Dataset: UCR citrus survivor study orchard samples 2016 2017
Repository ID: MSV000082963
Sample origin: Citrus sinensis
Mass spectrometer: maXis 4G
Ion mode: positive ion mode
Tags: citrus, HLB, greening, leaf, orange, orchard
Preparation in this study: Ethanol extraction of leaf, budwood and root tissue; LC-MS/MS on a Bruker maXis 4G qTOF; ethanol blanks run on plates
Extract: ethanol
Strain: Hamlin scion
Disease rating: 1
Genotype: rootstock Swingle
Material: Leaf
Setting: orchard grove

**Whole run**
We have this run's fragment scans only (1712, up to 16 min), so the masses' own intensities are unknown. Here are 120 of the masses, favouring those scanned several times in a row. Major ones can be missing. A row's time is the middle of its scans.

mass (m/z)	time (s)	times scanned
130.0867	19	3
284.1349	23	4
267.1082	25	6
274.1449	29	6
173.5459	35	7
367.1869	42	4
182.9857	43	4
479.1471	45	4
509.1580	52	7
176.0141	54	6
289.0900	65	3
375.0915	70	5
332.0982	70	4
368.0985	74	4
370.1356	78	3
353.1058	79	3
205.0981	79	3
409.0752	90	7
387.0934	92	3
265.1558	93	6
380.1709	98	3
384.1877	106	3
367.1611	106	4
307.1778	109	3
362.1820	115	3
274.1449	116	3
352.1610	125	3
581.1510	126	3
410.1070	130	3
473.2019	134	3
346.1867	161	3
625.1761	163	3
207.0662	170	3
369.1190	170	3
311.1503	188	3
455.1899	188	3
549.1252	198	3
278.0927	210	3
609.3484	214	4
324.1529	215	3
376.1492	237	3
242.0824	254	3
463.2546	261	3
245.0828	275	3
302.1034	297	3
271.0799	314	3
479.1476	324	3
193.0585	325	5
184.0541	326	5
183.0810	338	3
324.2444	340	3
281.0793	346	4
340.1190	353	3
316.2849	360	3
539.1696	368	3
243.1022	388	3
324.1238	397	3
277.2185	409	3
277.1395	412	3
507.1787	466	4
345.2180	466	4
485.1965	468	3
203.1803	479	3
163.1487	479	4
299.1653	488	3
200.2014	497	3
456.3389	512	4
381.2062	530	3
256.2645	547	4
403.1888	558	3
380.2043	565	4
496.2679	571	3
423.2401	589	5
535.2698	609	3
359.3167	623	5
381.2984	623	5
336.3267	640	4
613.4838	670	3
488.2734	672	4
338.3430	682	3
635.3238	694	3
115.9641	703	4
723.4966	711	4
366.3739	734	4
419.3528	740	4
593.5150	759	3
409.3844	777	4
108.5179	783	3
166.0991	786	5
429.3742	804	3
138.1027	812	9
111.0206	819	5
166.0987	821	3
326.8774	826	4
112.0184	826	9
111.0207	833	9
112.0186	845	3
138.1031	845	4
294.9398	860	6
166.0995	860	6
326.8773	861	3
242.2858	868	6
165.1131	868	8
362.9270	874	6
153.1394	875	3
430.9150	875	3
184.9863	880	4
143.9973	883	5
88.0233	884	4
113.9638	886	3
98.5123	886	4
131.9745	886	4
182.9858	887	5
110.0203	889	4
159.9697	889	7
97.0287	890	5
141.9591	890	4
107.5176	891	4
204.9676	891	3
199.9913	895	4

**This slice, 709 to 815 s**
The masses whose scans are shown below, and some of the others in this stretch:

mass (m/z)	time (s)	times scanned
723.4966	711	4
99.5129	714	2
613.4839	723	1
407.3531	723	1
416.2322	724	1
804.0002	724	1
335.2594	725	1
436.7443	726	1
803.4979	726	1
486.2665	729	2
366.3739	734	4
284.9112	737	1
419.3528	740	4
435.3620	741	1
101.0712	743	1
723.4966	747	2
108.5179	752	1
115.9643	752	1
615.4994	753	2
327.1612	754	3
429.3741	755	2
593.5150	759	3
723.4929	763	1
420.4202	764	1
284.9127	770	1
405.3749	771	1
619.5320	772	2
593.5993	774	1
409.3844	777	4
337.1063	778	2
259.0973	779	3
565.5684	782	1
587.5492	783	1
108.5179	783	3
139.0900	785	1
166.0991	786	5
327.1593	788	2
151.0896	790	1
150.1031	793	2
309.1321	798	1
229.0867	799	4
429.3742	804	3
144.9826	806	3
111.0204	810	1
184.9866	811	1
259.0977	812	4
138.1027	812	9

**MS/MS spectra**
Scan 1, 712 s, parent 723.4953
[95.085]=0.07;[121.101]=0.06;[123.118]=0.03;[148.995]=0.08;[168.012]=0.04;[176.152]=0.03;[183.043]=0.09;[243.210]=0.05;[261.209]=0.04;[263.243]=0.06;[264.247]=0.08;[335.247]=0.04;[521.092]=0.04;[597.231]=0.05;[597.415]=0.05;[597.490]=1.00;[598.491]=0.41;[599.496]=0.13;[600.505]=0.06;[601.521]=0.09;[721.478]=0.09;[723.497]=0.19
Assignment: Ion C41H72O8P+, likely [M+H]+ of C41H71O8P; structure open. Estimated probability 0.85.
Assigned peaks:
  m/z 95.085 C7H11+
  m/z 121.101 C9H13+
  m/z 183.043 C12H7O2+
  m/z 243.210 C18H27+
  m/z 601.521 C39H69O4+
  m/z 723.497 C41H72O8P+ (precursor)

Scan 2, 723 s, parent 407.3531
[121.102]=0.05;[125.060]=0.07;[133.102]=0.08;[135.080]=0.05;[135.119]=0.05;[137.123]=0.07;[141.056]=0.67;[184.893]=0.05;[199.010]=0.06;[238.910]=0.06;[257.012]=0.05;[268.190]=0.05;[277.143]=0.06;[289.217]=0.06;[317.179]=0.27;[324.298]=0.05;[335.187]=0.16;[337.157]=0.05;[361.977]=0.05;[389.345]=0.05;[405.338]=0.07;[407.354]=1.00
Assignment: Fragments with one fitting formula: 133.102 C10H13+, 121.102 C9H13+. Formula: undetermined. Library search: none.

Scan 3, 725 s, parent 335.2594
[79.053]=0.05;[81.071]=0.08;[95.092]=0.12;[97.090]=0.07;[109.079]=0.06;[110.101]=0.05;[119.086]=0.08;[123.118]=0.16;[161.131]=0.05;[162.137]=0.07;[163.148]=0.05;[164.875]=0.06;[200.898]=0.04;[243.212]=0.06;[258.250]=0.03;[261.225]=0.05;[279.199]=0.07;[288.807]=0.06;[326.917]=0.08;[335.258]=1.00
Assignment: Composition C21H35O3+; not identified further. A better scan would help confirm this.

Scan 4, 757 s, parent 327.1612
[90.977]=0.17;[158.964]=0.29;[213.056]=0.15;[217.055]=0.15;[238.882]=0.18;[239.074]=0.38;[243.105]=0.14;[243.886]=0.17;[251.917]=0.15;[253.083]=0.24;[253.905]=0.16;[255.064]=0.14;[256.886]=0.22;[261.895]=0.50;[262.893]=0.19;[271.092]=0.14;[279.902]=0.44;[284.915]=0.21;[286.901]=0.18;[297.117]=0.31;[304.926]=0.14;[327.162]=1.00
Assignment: Tentative composition C20H23O4+. A better scan would help confirm this. Much of the strong signal is not assigned to this ion.

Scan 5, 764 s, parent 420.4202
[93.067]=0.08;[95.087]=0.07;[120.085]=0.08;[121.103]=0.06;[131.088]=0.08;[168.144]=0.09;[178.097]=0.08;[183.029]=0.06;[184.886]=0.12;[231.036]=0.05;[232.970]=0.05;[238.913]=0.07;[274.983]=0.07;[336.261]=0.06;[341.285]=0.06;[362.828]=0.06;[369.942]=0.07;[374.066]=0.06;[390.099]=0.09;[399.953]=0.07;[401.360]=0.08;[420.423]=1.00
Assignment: Formula: undetermined. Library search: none.

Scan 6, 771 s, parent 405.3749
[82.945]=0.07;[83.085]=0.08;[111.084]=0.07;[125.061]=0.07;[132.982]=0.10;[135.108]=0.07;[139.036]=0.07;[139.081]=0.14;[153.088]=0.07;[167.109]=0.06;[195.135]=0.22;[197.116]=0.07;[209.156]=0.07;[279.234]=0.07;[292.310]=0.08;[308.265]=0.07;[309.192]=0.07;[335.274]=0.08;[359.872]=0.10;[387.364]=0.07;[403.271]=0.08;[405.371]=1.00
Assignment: Mass differences fit H2O to 387.364. Fragments with one fitting formula: 83.085 C6H11+. Formula: undetermined. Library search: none.

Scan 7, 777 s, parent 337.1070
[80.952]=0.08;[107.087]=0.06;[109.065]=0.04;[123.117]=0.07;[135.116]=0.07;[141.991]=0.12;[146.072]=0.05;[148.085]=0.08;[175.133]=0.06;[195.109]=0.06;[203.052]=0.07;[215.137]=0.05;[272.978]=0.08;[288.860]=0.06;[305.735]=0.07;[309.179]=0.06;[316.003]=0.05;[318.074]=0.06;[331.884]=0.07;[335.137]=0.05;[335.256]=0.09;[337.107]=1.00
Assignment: Fragments with one fitting formula: 123.117 C9H15+, 109.065 C7H9O+. Formula: undetermined. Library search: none.

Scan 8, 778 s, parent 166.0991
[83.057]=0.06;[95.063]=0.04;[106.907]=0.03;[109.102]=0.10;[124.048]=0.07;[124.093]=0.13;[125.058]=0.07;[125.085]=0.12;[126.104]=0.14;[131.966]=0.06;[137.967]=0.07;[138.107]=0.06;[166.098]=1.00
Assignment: Tentative composition C8H12N3O+. A better scan would help confirm this.

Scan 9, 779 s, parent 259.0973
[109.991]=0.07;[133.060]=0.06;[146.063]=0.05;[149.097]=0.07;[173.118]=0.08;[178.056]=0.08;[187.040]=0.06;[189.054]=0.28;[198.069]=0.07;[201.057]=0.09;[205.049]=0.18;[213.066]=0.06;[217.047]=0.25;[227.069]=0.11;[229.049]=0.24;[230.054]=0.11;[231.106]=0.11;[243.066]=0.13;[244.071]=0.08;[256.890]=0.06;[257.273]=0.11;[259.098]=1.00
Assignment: Composition C15H15O4+; not identified further.

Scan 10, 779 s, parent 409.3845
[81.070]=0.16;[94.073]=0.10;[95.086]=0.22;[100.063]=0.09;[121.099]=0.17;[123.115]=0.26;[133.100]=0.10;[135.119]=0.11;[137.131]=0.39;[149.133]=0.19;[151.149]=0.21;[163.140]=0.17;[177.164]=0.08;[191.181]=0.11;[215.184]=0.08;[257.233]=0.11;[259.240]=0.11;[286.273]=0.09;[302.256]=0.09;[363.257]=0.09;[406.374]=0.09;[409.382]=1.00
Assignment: Composition C30H49+; not identified further. A better scan would help confirm this. Estimated probability 0.96.
Assigned peaks:
  m/z 81.070 C6H9+
  m/z 95.086 C7H11+
  m/z 123.115 C9H15+
  m/z 133.100 C10H13+
  m/z 137.131 C10H17+
  m/z 149.133 C11H17+
  m/z 151.149 C11H19+
  m/z 177.164 C13H21+
  m/z 191.181 C14H23+
  m/z 259.240 C19H31+
  m/z 409.382 C30H49+ (precursor)

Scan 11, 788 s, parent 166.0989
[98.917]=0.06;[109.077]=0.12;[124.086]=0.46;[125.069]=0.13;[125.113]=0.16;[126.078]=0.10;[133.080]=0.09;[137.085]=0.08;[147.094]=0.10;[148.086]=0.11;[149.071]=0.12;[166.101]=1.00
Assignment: Mass differences fit NH3 to 149.071. Fragments with one fitting formula: 109.077 C6H9N2+. Formula: undetermined. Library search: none.

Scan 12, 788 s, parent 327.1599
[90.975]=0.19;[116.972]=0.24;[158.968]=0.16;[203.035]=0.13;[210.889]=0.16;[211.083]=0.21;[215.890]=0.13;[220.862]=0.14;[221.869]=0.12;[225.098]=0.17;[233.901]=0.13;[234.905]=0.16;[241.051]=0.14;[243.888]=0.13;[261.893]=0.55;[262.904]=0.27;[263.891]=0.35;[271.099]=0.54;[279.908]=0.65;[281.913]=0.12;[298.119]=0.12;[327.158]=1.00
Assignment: Tentative composition C20H23O4+. A better scan would help confirm this. Much of the strong signal is not assigned to this ion.

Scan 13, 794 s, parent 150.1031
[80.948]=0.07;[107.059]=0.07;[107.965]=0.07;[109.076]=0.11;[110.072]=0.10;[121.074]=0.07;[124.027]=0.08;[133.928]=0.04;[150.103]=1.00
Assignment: Tentative composition C8H12N3+. A better scan would help confirm this.

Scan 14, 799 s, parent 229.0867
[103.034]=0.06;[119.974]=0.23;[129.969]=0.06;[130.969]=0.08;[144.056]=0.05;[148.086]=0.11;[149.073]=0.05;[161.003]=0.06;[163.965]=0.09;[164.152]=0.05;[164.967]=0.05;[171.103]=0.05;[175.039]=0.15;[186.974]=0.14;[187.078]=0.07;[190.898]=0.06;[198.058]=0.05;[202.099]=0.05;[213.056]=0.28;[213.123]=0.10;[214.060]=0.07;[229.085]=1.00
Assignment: Tentative composition C14H13O3+.

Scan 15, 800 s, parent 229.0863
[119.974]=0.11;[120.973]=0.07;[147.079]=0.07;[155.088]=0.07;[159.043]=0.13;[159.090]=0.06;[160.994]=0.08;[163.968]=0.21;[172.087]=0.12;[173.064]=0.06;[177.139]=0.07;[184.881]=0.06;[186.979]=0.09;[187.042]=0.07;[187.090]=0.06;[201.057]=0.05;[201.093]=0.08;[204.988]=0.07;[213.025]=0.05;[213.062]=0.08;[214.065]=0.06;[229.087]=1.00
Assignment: Tentative composition C14H13O3+.

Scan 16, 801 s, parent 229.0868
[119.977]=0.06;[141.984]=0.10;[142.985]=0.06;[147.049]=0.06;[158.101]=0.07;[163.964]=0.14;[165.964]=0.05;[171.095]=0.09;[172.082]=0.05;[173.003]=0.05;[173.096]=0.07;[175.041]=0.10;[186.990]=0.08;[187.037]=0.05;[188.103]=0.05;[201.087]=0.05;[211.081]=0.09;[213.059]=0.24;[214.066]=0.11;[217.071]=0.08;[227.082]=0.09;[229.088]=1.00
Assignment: Tentative composition C14H13O3+.

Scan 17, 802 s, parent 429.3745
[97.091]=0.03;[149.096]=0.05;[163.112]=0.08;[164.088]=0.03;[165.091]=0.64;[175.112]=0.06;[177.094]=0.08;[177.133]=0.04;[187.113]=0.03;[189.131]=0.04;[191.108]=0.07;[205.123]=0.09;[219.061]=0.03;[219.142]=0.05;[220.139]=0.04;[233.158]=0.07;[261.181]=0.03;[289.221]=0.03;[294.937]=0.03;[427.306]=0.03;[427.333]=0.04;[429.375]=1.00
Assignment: Tentative composition C29H49O2+. Estimated probability 0.84.
Assigned peaks:
  m/z 149.096 C10H13O+
  m/z 163.112 C11H15O+
  m/z 165.091 C10H13O2+
  m/z 175.112 C12H15O+
  m/z 187.113 C13H15O+
  m/z 205.123 C13H17O2+
  m/z 429.375 C29H49O2+ (precursor)

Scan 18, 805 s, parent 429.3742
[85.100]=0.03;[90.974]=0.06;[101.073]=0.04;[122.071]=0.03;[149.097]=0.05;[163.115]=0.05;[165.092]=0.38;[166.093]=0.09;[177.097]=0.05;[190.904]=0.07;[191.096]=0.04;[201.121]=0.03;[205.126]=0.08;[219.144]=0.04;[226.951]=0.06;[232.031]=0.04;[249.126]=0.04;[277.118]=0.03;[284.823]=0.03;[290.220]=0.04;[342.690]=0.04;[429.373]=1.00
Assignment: Composition C29H49O2+; not identified further. A better scan would help confirm this.

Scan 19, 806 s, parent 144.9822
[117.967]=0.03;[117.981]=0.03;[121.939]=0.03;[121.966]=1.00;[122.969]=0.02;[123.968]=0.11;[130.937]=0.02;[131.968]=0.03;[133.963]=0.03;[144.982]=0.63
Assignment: Likely inorganic or metal-containing ion. Estimated probability 0.80.

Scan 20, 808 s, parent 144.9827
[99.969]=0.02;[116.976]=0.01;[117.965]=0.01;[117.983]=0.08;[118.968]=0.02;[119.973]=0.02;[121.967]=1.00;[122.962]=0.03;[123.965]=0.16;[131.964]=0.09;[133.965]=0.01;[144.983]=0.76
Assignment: Likely inorganic or metal-containing ion. Estimated probability 0.80.

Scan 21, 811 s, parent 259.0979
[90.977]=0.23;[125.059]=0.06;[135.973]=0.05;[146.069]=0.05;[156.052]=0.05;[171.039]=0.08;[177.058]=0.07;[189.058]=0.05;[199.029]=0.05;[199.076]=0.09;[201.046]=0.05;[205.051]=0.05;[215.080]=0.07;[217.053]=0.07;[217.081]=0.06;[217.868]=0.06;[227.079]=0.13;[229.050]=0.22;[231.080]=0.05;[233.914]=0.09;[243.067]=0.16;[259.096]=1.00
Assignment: Composition C15H15O4+; not identified further. A better scan would help confirm this.

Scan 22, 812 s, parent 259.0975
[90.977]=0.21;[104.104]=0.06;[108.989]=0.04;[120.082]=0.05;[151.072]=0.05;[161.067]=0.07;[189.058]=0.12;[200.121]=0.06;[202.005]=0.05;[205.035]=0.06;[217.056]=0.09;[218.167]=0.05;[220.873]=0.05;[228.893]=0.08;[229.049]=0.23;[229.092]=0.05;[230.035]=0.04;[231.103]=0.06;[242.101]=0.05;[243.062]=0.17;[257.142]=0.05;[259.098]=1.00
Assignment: Mass differences fit CO to 231.103. Formula: undetermined. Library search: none.

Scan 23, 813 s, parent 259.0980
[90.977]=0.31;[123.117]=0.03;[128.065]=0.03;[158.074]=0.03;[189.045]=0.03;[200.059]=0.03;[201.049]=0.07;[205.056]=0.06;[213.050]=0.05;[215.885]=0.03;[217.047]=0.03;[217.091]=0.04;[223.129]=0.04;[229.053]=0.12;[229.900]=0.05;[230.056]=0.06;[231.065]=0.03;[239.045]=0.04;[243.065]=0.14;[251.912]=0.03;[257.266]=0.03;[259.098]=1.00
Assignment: Composition C15H15O4+; not identified further. A better scan would help confirm this.

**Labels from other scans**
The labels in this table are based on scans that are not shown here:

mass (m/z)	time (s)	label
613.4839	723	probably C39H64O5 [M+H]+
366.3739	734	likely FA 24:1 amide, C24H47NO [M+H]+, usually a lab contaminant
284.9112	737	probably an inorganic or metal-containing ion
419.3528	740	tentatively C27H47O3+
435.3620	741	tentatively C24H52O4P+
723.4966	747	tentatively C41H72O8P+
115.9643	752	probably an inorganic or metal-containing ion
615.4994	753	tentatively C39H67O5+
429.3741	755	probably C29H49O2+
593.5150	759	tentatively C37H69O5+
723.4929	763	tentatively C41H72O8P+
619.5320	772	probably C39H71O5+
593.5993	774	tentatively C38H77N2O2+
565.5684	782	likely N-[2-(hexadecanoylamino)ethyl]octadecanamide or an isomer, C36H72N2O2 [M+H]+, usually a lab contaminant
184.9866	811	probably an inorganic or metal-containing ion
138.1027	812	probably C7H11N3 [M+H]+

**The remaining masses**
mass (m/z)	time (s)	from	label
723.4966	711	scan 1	probably C41H71O8P [M+H]+
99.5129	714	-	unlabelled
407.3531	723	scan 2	unlabelled
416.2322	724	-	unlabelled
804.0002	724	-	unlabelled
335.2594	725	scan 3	probably C21H35O3+
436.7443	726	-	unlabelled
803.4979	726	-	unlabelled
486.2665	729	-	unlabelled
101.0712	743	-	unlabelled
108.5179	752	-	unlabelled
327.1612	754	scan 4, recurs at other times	tentatively C20H23O4+ (the spectrum may be mixed) (perhaps background, or a peak's tail)
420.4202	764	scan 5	unlabelled
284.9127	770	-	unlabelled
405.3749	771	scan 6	unlabelled
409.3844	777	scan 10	probably C30H49+
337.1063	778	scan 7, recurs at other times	unlabelled (perhaps background, or a peak's tail)
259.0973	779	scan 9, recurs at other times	probably C15H15O4+ (perhaps background, or a peak's tail)
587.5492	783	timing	probably [M+Na]+ of the molecule that gives 565.5684 (likely N-[2-(hexadecanoylamino)ethyl]octadecanamide or an isomer), usually a lab contaminant
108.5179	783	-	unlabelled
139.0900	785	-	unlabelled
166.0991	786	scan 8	tentatively C8H12N3O+
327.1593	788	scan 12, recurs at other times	tentatively C20H23O4+ (the spectrum may be mixed) (perhaps background, or a peak's tail)
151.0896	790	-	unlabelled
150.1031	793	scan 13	tentatively C8H12N3+
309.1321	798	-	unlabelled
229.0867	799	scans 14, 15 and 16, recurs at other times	tentatively C14H13O3+ (perhaps background, or a peak's tail)
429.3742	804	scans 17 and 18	tentatively C29H49O2+
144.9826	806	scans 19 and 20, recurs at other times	probably an inorganic or metal-containing ion (perhaps background, or a peak's tail)
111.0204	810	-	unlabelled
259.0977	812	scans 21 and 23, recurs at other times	probably C15H15O4+ (perhaps background, or a peak's tail)

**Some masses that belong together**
- At 782 s, 2 masses probably come from one molecule, likely N-[2-(hexadecanoylamino)ethyl]octadecanamide or an isomer (C36H72N2O2), usually a lab contaminant: 565.5684 [M+H]+ and 587.5492 [M+Na]+.